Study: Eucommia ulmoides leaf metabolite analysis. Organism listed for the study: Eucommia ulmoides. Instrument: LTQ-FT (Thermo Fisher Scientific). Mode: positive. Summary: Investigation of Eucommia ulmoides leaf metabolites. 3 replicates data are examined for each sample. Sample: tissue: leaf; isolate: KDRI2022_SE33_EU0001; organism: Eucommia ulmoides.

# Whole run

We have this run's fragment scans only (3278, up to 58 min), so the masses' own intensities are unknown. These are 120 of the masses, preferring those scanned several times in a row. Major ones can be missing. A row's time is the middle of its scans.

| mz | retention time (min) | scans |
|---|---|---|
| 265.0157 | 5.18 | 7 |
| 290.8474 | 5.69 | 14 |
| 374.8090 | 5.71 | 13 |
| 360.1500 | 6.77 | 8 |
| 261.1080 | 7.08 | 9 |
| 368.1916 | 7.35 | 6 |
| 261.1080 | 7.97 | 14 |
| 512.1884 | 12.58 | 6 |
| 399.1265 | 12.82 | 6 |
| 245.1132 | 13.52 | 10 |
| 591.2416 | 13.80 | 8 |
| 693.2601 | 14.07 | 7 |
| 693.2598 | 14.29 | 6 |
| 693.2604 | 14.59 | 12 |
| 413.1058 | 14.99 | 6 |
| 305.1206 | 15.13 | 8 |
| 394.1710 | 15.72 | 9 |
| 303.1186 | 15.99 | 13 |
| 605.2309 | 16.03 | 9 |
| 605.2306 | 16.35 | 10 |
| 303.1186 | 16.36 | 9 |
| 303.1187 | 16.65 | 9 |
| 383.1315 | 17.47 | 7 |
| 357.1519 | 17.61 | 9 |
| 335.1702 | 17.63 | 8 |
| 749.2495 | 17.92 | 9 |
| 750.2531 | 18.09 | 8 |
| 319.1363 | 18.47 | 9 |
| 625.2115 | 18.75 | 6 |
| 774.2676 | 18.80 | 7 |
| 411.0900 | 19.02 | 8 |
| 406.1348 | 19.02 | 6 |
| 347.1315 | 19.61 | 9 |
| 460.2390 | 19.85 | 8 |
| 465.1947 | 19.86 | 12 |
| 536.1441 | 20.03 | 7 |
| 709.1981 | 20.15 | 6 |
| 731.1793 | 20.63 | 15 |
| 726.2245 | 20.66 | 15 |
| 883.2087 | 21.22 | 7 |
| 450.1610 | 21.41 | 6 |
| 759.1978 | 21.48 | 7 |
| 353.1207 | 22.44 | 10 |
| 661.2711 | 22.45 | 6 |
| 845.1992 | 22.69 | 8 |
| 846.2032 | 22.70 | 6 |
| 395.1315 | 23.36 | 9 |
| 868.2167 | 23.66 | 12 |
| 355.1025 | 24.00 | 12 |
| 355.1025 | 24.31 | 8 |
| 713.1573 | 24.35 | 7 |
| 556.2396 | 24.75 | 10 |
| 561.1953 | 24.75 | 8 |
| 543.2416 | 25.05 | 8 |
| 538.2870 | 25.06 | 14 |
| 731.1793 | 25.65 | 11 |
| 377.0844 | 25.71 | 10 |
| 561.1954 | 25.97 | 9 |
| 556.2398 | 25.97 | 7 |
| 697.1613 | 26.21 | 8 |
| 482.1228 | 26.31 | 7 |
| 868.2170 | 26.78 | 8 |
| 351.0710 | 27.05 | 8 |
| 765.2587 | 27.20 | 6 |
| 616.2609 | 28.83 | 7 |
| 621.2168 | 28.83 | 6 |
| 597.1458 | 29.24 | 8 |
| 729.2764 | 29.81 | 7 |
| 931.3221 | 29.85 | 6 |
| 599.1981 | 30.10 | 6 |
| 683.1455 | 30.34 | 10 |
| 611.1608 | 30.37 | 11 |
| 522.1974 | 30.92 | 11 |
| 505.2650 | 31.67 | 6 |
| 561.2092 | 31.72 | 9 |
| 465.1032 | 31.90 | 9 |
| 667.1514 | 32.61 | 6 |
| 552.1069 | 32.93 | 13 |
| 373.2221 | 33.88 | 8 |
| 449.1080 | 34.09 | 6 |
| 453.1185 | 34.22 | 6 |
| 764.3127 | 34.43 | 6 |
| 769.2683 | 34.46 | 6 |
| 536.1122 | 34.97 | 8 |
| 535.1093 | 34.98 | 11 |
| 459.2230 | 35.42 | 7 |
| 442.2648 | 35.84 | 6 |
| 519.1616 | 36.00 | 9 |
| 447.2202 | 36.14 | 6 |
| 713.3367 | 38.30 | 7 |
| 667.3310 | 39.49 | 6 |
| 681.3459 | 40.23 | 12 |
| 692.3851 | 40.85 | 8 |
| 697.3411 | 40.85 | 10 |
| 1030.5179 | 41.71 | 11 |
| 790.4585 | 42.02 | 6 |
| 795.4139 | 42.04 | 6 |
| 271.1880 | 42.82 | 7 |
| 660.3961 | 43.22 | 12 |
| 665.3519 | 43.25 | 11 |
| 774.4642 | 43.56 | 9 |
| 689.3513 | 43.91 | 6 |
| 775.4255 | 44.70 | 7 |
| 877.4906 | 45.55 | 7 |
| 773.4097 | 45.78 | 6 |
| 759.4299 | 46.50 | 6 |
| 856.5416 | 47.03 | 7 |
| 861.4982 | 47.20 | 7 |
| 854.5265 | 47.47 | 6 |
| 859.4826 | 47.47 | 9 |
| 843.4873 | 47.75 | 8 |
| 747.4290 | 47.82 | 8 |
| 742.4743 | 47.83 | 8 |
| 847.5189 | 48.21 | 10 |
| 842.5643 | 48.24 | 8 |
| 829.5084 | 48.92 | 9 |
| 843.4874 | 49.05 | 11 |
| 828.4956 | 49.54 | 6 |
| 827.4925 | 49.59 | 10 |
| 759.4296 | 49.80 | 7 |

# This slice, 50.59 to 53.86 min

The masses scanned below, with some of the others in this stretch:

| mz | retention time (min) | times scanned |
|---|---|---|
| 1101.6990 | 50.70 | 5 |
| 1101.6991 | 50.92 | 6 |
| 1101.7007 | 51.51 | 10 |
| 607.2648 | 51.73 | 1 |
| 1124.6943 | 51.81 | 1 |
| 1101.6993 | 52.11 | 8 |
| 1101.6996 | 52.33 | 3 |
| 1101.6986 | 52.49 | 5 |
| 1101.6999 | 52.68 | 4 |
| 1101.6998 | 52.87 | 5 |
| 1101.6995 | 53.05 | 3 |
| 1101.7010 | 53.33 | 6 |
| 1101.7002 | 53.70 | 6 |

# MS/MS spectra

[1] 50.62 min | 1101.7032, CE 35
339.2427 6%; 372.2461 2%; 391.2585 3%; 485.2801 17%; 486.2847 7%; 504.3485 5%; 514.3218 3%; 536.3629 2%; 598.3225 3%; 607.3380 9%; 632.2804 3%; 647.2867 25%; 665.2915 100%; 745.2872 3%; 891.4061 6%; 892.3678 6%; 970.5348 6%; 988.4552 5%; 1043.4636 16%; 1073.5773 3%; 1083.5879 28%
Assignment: Tentatively Aureobasidin A, CCC(C)C1NC(=O)C2CCCN2C(=O)C(Cc2ccccc2)N(C)C(=O)C(Cc2ccccc2)NC(=O)C(C(C)C)N(C)C(=O)C(C(C)CC)OC(=O)C(C(C)(C)O)N(C)C(=O)C(CC(C)C)NC(=O)C(C(C)C)N(C)C1=O or a related isomer (C60H92N8O11, [M+H]+). A better scan would help confirm this.

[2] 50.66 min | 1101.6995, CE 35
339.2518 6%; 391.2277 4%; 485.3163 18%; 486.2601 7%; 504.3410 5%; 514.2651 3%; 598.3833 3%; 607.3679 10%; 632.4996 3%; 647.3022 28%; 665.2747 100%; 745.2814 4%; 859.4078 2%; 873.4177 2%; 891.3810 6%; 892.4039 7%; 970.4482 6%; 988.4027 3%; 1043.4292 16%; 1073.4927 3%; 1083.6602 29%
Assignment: Tentatively Aureobasidin A, CCC(C)C1NC(=O)C2CCCN2C(=O)C(Cc2ccccc2)N(C)C(=O)C(Cc2ccccc2)NC(=O)C(C(C)C)N(C)C(=O)C(C(C)CC)OC(=O)C(C(C)(C)O)N(C)C(=O)C(CC(C)C)NC(=O)C(C(C)C)N(C)C1=O or a related isomer (C60H92N8O11, [M+H]+). A better scan would help confirm this.

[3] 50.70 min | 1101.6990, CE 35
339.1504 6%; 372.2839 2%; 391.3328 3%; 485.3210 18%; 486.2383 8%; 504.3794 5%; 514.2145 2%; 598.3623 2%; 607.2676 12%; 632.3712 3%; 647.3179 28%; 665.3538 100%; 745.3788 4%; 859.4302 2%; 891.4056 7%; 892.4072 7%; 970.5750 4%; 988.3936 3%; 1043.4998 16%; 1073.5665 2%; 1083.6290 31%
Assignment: Tentatively Aureobasidin A, CCC(C)C1NC(=O)C2CCCN2C(=O)C(Cc2ccccc2)N(C)C(=O)C(Cc2ccccc2)NC(=O)C(C(C)C)N(C)C(=O)C(C(C)CC)OC(=O)C(C(C)(C)O)N(C)C(=O)C(CC(C)C)NC(=O)C(C(C)C)N(C)C1=O or a related isomer (C60H92N8O11, [M+H]+).

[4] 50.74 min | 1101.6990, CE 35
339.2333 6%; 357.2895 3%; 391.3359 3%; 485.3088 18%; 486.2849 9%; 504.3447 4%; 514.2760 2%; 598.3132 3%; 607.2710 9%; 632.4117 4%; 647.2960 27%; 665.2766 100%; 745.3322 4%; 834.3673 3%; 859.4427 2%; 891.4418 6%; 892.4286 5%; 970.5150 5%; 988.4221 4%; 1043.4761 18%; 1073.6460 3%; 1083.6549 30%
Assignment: Tentatively Aureobasidin A, CCC(C)C1NC(=O)C2CCCN2C(=O)C(Cc2ccccc2)N(C)C(=O)C(Cc2ccccc2)NC(=O)C(C(C)C)N(C)C(=O)C(C(C)CC)OC(=O)C(C(C)(C)O)N(C)C(=O)C(CC(C)C)NC(=O)C(C(C)C)N(C)C1=O or a related isomer (C60H92N8O11, [M+H]+). A better scan would help confirm this.

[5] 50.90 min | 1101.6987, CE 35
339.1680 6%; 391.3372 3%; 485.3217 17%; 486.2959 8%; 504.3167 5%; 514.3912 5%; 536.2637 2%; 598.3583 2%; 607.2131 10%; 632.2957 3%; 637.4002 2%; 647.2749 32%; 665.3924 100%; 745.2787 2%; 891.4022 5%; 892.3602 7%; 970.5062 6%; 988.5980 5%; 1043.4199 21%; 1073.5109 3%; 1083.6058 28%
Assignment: Tentatively Aureobasidin A, CCC(C)C1NC(=O)C2CCCN2C(=O)C(Cc2ccccc2)N(C)C(=O)C(Cc2ccccc2)NC(=O)C(C(C)C)N(C)C(=O)C(C(C)CC)OC(=O)C(C(C)(C)O)N(C)C(=O)C(CC(C)C)NC(=O)C(C(C)C)N(C)C1=O or a related isomer (C60H92N8O11, [M+H]+). Class: Peptidomimetics.

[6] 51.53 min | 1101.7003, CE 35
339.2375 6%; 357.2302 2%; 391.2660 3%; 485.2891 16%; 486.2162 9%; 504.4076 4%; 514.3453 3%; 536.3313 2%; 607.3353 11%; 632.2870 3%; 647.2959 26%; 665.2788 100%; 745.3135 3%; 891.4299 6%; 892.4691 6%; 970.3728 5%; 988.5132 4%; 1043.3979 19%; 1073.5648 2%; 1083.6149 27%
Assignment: Tentatively Aureobasidin A, CCC(C)C1NC(=O)C2CCCN2C(=O)C(Cc2ccccc2)N(C)C(=O)C(Cc2ccccc2)NC(=O)C(C(C)C)N(C)C(=O)C(C(C)CC)OC(=O)C(C(C)(C)O)N(C)C(=O)C(CC(C)C)NC(=O)C(C(C)C)N(C)C1=O or a related isomer (C60H92N8O11, [M+H]+). A better scan would help confirm this.

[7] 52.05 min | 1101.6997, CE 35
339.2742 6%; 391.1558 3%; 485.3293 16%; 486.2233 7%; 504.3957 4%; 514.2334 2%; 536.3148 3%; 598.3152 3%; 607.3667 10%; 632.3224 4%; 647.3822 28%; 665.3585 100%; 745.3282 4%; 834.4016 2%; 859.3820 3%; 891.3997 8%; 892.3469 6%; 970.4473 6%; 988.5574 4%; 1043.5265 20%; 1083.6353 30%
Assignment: Tentatively Aureobasidin A, CCC(C)C1NC(=O)C2CCCN2C(=O)C(Cc2ccccc2)N(C)C(=O)C(Cc2ccccc2)NC(=O)C(C(C)C)N(C)C(=O)C(C(C)CC)OC(=O)C(C(C)(C)O)N(C)C(=O)C(CC(C)C)NC(=O)C(C(C)C)N(C)C1=O or a related isomer (C60H92N8O11, [M+H]+).

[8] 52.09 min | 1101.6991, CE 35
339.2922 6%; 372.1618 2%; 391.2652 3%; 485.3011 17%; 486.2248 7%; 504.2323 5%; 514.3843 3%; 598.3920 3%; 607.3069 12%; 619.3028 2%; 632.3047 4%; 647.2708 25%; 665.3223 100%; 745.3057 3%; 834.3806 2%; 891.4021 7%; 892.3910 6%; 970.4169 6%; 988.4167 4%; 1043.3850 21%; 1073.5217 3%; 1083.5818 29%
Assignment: Tentatively Aureobasidin A, CCC(C)C1NC(=O)C2CCCN2C(=O)C(Cc2ccccc2)N(C)C(=O)C(Cc2ccccc2)NC(=O)C(C(C)C)N(C)C(=O)C(C(C)CC)OC(=O)C(C(C)(C)O)N(C)C(=O)C(CC(C)C)NC(=O)C(C(C)C)N(C)C1=O or a related isomer (C60H92N8O11, [M+H]+). A better scan would help confirm this.

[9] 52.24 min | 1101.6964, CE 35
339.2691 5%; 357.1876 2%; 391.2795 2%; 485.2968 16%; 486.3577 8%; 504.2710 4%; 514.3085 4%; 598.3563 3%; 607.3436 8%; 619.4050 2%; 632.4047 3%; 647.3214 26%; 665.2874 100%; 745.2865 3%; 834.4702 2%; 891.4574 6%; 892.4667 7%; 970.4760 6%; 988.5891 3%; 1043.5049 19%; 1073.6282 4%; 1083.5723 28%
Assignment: Tentatively Aureobasidin A, CCC(C)C1NC(=O)C2CCCN2C(=O)C(Cc2ccccc2)N(C)C(=O)C(Cc2ccccc2)NC(=O)C(C(C)C)N(C)C(=O)C(C(C)CC)OC(=O)C(C(C)(C)O)N(C)C(=O)C(CC(C)C)NC(=O)C(C(C)C)N(C)C1=O or a related isomer (C60H92N8O11, [M+H]+).

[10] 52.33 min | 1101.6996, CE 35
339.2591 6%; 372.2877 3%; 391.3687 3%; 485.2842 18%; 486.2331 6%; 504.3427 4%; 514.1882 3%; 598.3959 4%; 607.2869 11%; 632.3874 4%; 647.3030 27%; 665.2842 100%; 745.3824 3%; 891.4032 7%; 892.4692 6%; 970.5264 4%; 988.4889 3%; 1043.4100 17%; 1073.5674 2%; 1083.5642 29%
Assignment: Tentatively Aureobasidin A, CCC(C)C1NC(=O)C2CCCN2C(=O)C(Cc2ccccc2)N(C)C(=O)C(Cc2ccccc2)NC(=O)C(C(C)C)N(C)C(=O)C(C(C)CC)OC(=O)C(C(C)(C)O)N(C)C(=O)C(CC(C)C)NC(=O)C(C(C)C)N(C)C1=O or a related isomer (C60H92N8O11, [M+H]+).

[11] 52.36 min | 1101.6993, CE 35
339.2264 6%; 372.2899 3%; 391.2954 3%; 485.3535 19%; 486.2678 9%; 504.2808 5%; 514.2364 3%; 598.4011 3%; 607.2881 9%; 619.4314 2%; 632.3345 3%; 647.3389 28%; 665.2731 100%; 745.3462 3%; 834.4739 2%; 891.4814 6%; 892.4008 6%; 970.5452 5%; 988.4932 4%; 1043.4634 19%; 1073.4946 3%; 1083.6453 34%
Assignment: Fragment formulas: 970.5452 C54H76N5O11+, 891.4814 C47H67N6O11+. Tentatively Aureobasidin A, CCC(C)C1NC(=O)C2CCCN2C(=O)C(Cc2ccccc2)N(C)C(=O)C(Cc2ccccc2)NC(=O)C(C(C)C)N(C)C(=O)C(C(C)CC)OC(=O)C(C(C)(C)O)N(C)C(=O)C(CC(C)C)NC(=O)C(C(C)C)N(C)C1=O or a related isomer (C60H92N8O11, [M+H]+).

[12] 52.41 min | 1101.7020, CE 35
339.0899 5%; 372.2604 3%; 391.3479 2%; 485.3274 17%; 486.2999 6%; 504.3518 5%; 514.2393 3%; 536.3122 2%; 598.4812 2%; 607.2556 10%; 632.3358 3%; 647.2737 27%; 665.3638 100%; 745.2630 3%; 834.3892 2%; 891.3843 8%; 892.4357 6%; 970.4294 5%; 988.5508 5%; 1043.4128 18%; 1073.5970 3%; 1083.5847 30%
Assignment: Tentatively Aureobasidin A, CCC(C)C1NC(=O)C2CCCN2C(=O)C(Cc2ccccc2)N(C)C(=O)C(Cc2ccccc2)NC(=O)C(C(C)C)N(C)C(=O)C(C(C)CC)OC(=O)C(C(C)(C)O)N(C)C(=O)C(CC(C)C)NC(=O)C(C(C)C)N(C)C1=O or a related isomer (C60H92N8O11, [M+H]+).

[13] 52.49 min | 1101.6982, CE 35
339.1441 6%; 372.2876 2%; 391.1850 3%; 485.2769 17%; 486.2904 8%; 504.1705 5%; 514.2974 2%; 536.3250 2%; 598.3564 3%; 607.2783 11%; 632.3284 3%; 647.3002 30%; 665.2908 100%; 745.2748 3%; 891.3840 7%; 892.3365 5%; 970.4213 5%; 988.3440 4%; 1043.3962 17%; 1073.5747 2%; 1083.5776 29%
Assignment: Tentatively Aureobasidin A, CCC(C)C1NC(=O)C2CCCN2C(=O)C(Cc2ccccc2)N(C)C(=O)C(Cc2ccccc2)NC(=O)C(C(C)C)N(C)C(=O)C(C(C)CC)OC(=O)C(C(C)(C)O)N(C)C(=O)C(CC(C)C)NC(=O)C(C(C)C)N(C)C1=O or a related isomer (C60H92N8O11, [M+H]+).

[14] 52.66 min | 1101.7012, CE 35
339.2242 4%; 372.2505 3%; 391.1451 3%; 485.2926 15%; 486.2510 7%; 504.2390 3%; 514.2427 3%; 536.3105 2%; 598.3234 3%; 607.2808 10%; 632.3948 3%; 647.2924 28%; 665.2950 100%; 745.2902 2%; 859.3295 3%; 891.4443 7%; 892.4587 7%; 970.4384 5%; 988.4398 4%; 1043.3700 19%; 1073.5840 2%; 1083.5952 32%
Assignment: Tentatively Aureobasidin A, CCC(C)C1NC(=O)C2CCCN2C(=O)C(Cc2ccccc2)N(C)C(=O)C(Cc2ccccc2)NC(=O)C(C(C)C)N(C)C(=O)C(C(C)CC)OC(=O)C(C(C)(C)O)N(C)C(=O)C(CC(C)C)NC(=O)C(C(C)C)N(C)C1=O or a related isomer (C60H92N8O11, [M+H]+).

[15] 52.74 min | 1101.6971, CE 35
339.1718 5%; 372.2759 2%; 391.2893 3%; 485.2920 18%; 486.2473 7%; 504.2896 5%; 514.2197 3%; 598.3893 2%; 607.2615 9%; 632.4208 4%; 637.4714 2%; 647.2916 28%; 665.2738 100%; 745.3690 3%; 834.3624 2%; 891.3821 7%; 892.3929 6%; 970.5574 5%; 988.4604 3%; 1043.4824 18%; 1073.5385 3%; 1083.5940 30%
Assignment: Tentatively Aureobasidin A, CCC(C)C1NC(=O)C2CCCN2C(=O)C(Cc2ccccc2)N(C)C(=O)C(Cc2ccccc2)NC(=O)C(C(C)C)N(C)C(=O)C(C(C)CC)OC(=O)C(C(C)(C)O)N(C)C(=O)C(CC(C)C)NC(=O)C(C(C)C)N(C)C1=O or a related isomer (C60H92N8O11, [M+H]+).

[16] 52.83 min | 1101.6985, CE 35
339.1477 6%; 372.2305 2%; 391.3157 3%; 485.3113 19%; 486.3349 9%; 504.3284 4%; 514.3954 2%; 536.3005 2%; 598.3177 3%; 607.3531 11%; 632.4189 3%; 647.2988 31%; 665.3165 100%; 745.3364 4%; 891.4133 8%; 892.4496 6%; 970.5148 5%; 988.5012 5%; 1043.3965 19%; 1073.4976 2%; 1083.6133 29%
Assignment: Tentatively Aureobasidin A, CCC(C)C1NC(=O)C2CCCN2C(=O)C(Cc2ccccc2)N(C)C(=O)C(Cc2ccccc2)NC(=O)C(C(C)C)N(C)C(=O)C(C(C)CC)OC(=O)C(C(C)(C)O)N(C)C(=O)C(CC(C)C)NC(=O)C(C(C)C)N(C)C1=O or a related isomer (C60H92N8O11, [M+H]+).

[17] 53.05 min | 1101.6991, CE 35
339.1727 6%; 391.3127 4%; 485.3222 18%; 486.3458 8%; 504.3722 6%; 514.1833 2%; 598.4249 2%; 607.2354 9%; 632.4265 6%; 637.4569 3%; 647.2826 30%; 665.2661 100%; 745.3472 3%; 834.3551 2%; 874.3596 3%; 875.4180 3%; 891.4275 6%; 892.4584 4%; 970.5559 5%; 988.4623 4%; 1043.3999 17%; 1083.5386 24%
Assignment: Tentatively Aureobasidin A, CCC(C)C1NC(=O)C2CCCN2C(=O)C(Cc2ccccc2)N(C)C(=O)C(Cc2ccccc2)NC(=O)C(C(C)C)N(C)C(=O)C(C(C)CC)OC(=O)C(C(C)(C)O)N(C)C(=O)C(CC(C)C)NC(=O)C(C(C)C)N(C)C1=O or a related isomer (C60H92N8O11, [M+H]+). A better scan would help confirm this.

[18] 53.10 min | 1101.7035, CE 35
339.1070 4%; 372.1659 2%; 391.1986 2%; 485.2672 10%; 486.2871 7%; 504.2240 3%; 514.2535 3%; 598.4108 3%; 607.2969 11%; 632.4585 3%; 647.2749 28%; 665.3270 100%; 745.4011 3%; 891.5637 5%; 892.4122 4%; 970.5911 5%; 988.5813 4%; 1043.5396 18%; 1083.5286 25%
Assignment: Tentatively Aureobasidin A, CCC(C)C1NC(=O)C2CCCN2C(=O)C(Cc2ccccc2)N(C)C(=O)C(Cc2ccccc2)NC(=O)C(C(C)C)N(C)C(=O)C(C(C)CC)OC(=O)C(C(C)(C)O)N(C)C(=O)C(CC(C)C)NC(=O)C(C(C)C)N(C)C1=O or a related isomer (C60H92N8O11, [M+H]+). A better scan would help confirm this.

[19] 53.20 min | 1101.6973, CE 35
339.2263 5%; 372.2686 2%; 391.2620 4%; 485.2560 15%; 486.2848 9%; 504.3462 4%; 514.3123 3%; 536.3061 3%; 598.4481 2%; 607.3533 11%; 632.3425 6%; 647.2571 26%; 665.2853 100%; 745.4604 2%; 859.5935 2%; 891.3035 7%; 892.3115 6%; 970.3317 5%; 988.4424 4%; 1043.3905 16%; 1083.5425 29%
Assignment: Tentatively Aureobasidin A, CCC(C)C1NC(=O)C2CCCN2C(=O)C(Cc2ccccc2)N(C)C(=O)C(Cc2ccccc2)NC(=O)C(C(C)C)N(C)C(=O)C(C(C)CC)OC(=O)C(C(C)(C)O)N(C)C(=O)C(CC(C)C)NC(=O)C(C(C)C)N(C)C1=O or a related isomer (C60H92N8O11, [M+H]+).

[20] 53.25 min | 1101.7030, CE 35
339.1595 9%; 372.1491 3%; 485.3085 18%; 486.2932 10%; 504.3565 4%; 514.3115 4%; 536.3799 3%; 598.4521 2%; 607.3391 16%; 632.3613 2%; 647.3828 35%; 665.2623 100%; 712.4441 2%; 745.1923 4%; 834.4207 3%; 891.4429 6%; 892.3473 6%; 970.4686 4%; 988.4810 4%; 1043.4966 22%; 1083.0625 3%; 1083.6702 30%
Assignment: Tentatively Aureobasidin A, CCC(C)C1NC(=O)C2CCCN2C(=O)C(Cc2ccccc2)N(C)C(=O)C(Cc2ccccc2)NC(=O)C(C(C)C)N(C)C(=O)C(C(C)CC)OC(=O)C(C(C)(C)O)N(C)C(=O)C(CC(C)C)NC(=O)C(C(C)C)N(C)C1=O or a related isomer (C60H92N8O11, [M+H]+). A better scan would help confirm this.

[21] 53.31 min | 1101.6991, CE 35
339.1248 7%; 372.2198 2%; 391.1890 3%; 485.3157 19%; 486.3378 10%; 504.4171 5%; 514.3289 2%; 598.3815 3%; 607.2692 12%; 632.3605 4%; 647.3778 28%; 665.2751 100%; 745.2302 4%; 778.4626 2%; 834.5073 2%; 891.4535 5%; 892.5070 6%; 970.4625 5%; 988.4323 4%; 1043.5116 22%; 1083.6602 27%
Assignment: Tentatively Aureobasidin A, CCC(C)C1NC(=O)C2CCCN2C(=O)C(Cc2ccccc2)N(C)C(=O)C(Cc2ccccc2)NC(=O)C(C(C)C)N(C)C(=O)C(C(C)CC)OC(=O)C(C(C)(C)O)N(C)C(=O)C(CC(C)C)NC(=O)C(C(C)C)N(C)C1=O or a related isomer (C60H92N8O11, [M+H]+). A better scan would help confirm this.

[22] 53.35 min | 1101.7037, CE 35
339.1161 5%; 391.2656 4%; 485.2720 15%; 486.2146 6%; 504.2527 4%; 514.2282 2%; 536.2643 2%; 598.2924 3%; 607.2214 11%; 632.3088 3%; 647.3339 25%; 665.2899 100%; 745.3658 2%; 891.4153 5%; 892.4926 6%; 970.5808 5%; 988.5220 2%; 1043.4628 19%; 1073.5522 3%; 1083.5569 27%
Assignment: Tentatively Aureobasidin A, CCC(C)C1NC(=O)C2CCCN2C(=O)C(Cc2ccccc2)N(C)C(=O)C(Cc2ccccc2)NC(=O)C(C(C)C)N(C)C(=O)C(C(C)CC)OC(=O)C(C(C)(C)O)N(C)C(=O)C(CC(C)C)NC(=O)C(C(C)C)N(C)C1=O or a related isomer (C60H92N8O11, [M+H]+). A better scan would help confirm this.

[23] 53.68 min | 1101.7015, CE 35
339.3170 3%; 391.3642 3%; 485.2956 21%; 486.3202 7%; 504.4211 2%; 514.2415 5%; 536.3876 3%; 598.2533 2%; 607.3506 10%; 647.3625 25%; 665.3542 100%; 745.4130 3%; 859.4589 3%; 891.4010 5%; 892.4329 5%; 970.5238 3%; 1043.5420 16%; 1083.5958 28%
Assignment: Tentatively Aureobasidin A, CCC(C)C1NC(=O)C2CCCN2C(=O)C(Cc2ccccc2)N(C)C(=O)C(Cc2ccccc2)NC(=O)C(C(C)C)N(C)C(=O)C(C(C)CC)OC(=O)C(C(C)(C)O)N(C)C(=O)C(CC(C)C)NC(=O)C(C(C)C)N(C)C1=O or a related isomer (C60H92N8O11, [M+H]+). Class: Peptidomimetics. A better scan would help confirm this.

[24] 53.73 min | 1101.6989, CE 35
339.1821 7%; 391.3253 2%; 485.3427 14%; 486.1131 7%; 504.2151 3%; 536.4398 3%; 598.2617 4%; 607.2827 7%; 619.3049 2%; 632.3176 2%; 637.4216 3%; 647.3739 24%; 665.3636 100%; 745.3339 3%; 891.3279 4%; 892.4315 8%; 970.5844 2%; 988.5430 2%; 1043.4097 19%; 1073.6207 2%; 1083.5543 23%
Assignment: Tentatively Aureobasidin A, CCC(C)C1NC(=O)C2CCCN2C(=O)C(Cc2ccccc2)N(C)C(=O)C(Cc2ccccc2)NC(=O)C(C(C)C)N(C)C(=O)C(C(C)CC)OC(=O)C(C(C)(C)O)N(C)C(=O)C(CC(C)C)NC(=O)C(C(C)C)N(C)C1=O or a related isomer (C60H92N8O11, [M+H]+). Class: Peptidomimetics. A better scan would help confirm this.

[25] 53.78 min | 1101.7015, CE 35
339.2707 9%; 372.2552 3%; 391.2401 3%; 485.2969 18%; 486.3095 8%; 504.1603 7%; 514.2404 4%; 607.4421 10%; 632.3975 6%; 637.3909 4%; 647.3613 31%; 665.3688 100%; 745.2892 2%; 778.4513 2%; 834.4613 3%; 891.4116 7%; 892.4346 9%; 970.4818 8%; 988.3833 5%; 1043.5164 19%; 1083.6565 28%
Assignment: Tentatively Aureobasidin A, CCC(C)C1NC(=O)C2CCCN2C(=O)C(Cc2ccccc2)N(C)C(=O)C(Cc2ccccc2)NC(=O)C(C(C)C)N(C)C(=O)C(C(C)CC)OC(=O)C(C(C)(C)O)N(C)C(=O)C(CC(C)C)NC(=O)C(C(C)C)N(C)C1=O or a related isomer (C60H92N8O11, [M+H]+). A better scan would help confirm this.

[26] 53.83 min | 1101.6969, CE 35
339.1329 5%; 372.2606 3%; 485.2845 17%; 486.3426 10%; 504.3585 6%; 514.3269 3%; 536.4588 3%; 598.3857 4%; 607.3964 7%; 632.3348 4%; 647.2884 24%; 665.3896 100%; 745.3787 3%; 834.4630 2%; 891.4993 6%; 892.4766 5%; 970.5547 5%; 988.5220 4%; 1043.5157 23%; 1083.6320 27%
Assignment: Assigned ions: 970.5547 C54H76N5O11+, 892.4766 C46H66N7O11+, 891.4993 C46H67N8O10+. Tentatively Aureobasidin A, CCC(C)C1NC(=O)C2CCCN2C(=O)C(Cc2ccccc2)N(C)C(=O)C(Cc2ccccc2)NC(=O)C(C(C)C)N(C)C(=O)C(C(C)CC)OC(=O)C(C(C)(C)O)N(C)C(=O)C(CC(C)C)NC(=O)C(C(C)C)N(C)C1=O or a related isomer (C60H92N8O11, [M+H]+). Class: Peptidomimetics.

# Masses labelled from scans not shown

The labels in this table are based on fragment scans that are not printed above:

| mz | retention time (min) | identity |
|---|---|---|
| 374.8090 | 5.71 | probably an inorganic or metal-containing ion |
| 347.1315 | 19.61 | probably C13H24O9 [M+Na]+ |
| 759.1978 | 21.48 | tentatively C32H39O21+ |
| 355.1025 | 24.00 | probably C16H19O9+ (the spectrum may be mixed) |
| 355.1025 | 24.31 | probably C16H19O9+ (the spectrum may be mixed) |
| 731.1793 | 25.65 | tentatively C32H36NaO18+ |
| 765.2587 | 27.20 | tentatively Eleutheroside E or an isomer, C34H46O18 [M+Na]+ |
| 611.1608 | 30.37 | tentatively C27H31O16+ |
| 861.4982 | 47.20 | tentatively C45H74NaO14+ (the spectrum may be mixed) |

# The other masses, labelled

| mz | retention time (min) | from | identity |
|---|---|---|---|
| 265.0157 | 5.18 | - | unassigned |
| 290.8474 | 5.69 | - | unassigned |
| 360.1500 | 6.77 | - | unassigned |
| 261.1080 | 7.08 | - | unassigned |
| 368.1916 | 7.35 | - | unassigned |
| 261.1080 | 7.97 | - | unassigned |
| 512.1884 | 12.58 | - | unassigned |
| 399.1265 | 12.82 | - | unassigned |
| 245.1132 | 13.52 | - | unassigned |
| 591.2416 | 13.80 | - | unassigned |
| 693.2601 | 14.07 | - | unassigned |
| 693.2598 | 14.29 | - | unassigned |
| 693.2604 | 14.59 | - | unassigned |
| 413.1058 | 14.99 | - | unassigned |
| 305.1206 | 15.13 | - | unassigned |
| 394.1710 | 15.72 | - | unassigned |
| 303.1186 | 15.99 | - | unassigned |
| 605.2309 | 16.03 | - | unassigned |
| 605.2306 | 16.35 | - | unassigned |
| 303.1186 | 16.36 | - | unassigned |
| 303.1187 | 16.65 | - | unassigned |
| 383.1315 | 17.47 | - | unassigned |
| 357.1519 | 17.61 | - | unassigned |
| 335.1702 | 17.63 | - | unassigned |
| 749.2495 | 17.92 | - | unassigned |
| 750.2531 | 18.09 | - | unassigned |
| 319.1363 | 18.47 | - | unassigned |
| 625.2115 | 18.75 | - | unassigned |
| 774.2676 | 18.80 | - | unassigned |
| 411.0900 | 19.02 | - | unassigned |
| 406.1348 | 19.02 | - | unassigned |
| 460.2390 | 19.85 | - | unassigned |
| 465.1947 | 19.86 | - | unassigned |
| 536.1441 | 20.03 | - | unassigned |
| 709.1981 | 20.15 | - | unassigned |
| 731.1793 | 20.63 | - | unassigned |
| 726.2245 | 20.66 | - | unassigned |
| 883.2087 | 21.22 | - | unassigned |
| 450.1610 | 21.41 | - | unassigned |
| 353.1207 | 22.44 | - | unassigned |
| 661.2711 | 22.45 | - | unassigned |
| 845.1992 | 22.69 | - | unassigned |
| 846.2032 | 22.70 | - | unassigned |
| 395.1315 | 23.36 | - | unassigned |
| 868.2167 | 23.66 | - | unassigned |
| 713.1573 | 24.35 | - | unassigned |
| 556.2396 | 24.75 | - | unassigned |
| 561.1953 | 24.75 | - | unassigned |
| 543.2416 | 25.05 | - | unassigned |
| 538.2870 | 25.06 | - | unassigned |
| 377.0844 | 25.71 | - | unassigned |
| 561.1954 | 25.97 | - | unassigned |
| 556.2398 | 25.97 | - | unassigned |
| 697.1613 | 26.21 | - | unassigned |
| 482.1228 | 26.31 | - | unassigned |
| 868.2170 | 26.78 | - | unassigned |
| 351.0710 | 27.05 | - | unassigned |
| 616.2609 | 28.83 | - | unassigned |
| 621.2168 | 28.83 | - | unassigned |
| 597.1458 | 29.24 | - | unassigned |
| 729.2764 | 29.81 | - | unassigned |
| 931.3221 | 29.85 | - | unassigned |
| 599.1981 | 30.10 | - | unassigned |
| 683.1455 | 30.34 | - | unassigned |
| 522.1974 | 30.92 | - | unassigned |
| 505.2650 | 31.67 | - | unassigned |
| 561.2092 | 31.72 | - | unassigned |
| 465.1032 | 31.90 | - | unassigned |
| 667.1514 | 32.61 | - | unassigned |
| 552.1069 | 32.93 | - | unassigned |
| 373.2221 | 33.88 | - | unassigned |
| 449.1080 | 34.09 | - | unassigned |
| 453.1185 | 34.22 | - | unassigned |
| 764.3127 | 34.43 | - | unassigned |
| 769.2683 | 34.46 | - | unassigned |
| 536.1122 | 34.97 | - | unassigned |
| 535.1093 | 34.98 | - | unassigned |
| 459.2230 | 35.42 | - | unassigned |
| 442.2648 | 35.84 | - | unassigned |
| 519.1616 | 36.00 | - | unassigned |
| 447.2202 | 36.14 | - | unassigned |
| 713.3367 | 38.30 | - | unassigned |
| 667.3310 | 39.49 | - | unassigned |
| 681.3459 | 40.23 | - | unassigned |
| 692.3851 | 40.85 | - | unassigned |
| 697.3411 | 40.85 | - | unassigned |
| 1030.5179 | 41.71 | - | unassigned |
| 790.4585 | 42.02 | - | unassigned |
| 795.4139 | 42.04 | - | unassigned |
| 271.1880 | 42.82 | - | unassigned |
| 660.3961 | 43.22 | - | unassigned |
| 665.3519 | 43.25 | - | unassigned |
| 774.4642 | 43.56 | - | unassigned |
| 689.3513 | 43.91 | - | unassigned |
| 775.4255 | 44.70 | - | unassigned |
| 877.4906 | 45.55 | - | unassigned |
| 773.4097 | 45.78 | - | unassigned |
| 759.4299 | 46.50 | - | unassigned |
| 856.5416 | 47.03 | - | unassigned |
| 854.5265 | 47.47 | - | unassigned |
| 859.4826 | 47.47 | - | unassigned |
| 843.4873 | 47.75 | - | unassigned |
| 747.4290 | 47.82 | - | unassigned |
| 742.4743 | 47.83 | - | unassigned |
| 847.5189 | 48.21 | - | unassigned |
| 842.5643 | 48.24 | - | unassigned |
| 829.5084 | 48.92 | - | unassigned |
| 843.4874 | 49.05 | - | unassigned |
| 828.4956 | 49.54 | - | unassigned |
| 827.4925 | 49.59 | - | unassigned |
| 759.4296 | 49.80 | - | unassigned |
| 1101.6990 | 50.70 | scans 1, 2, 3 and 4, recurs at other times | tentatively Aureobasidin A or an isomer, C60H92N8O11 [M+H]+ (perhaps background, or a peak's tail) |
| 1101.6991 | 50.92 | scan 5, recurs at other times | tentatively Aureobasidin A or an isomer, C60H92N8O11 [M+H]+ (perhaps background, or a peak's tail) |
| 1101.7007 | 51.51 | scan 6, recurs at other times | tentatively Aureobasidin A or an isomer, C60H92N8O11 [M+H]+ (perhaps background, or a peak's tail) |
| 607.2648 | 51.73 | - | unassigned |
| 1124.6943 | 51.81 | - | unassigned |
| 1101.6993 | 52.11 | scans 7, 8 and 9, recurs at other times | tentatively Aureobasidin A or an isomer, C60H92N8O11 [M+H]+ (perhaps background, or a peak's tail) |
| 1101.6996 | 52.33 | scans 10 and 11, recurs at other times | tentatively Aureobasidin A or an isomer, C60H92N8O11 [M+H]+ (perhaps background, or a peak's tail) |
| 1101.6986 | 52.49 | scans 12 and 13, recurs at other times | tentatively Aureobasidin A or an isomer, C60H92N8O11 [M+H]+ (perhaps background, or a peak's tail) |
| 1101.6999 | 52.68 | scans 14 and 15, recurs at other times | tentatively Aureobasidin A or an isomer, C60H92N8O11 [M+H]+ (perhaps background, or a peak's tail) |
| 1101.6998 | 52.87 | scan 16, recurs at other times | tentatively Aureobasidin A or an isomer, C60H92N8O11 [M+H]+ (perhaps background, or a peak's tail) |
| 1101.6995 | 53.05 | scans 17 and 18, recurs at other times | tentatively Aureobasidin A or an isomer, C60H92N8O11 [M+H]+ (perhaps background, or a peak's tail) |
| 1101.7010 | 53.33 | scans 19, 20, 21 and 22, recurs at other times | tentatively Aureobasidin A or an isomer, C60H92N8O11 [M+H]+ (perhaps background, or a peak's tail) |
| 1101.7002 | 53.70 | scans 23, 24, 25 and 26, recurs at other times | tentatively Aureobasidin A or an isomer, C60H92N8O11 [M+H]+ (perhaps background, or a peak's tail) |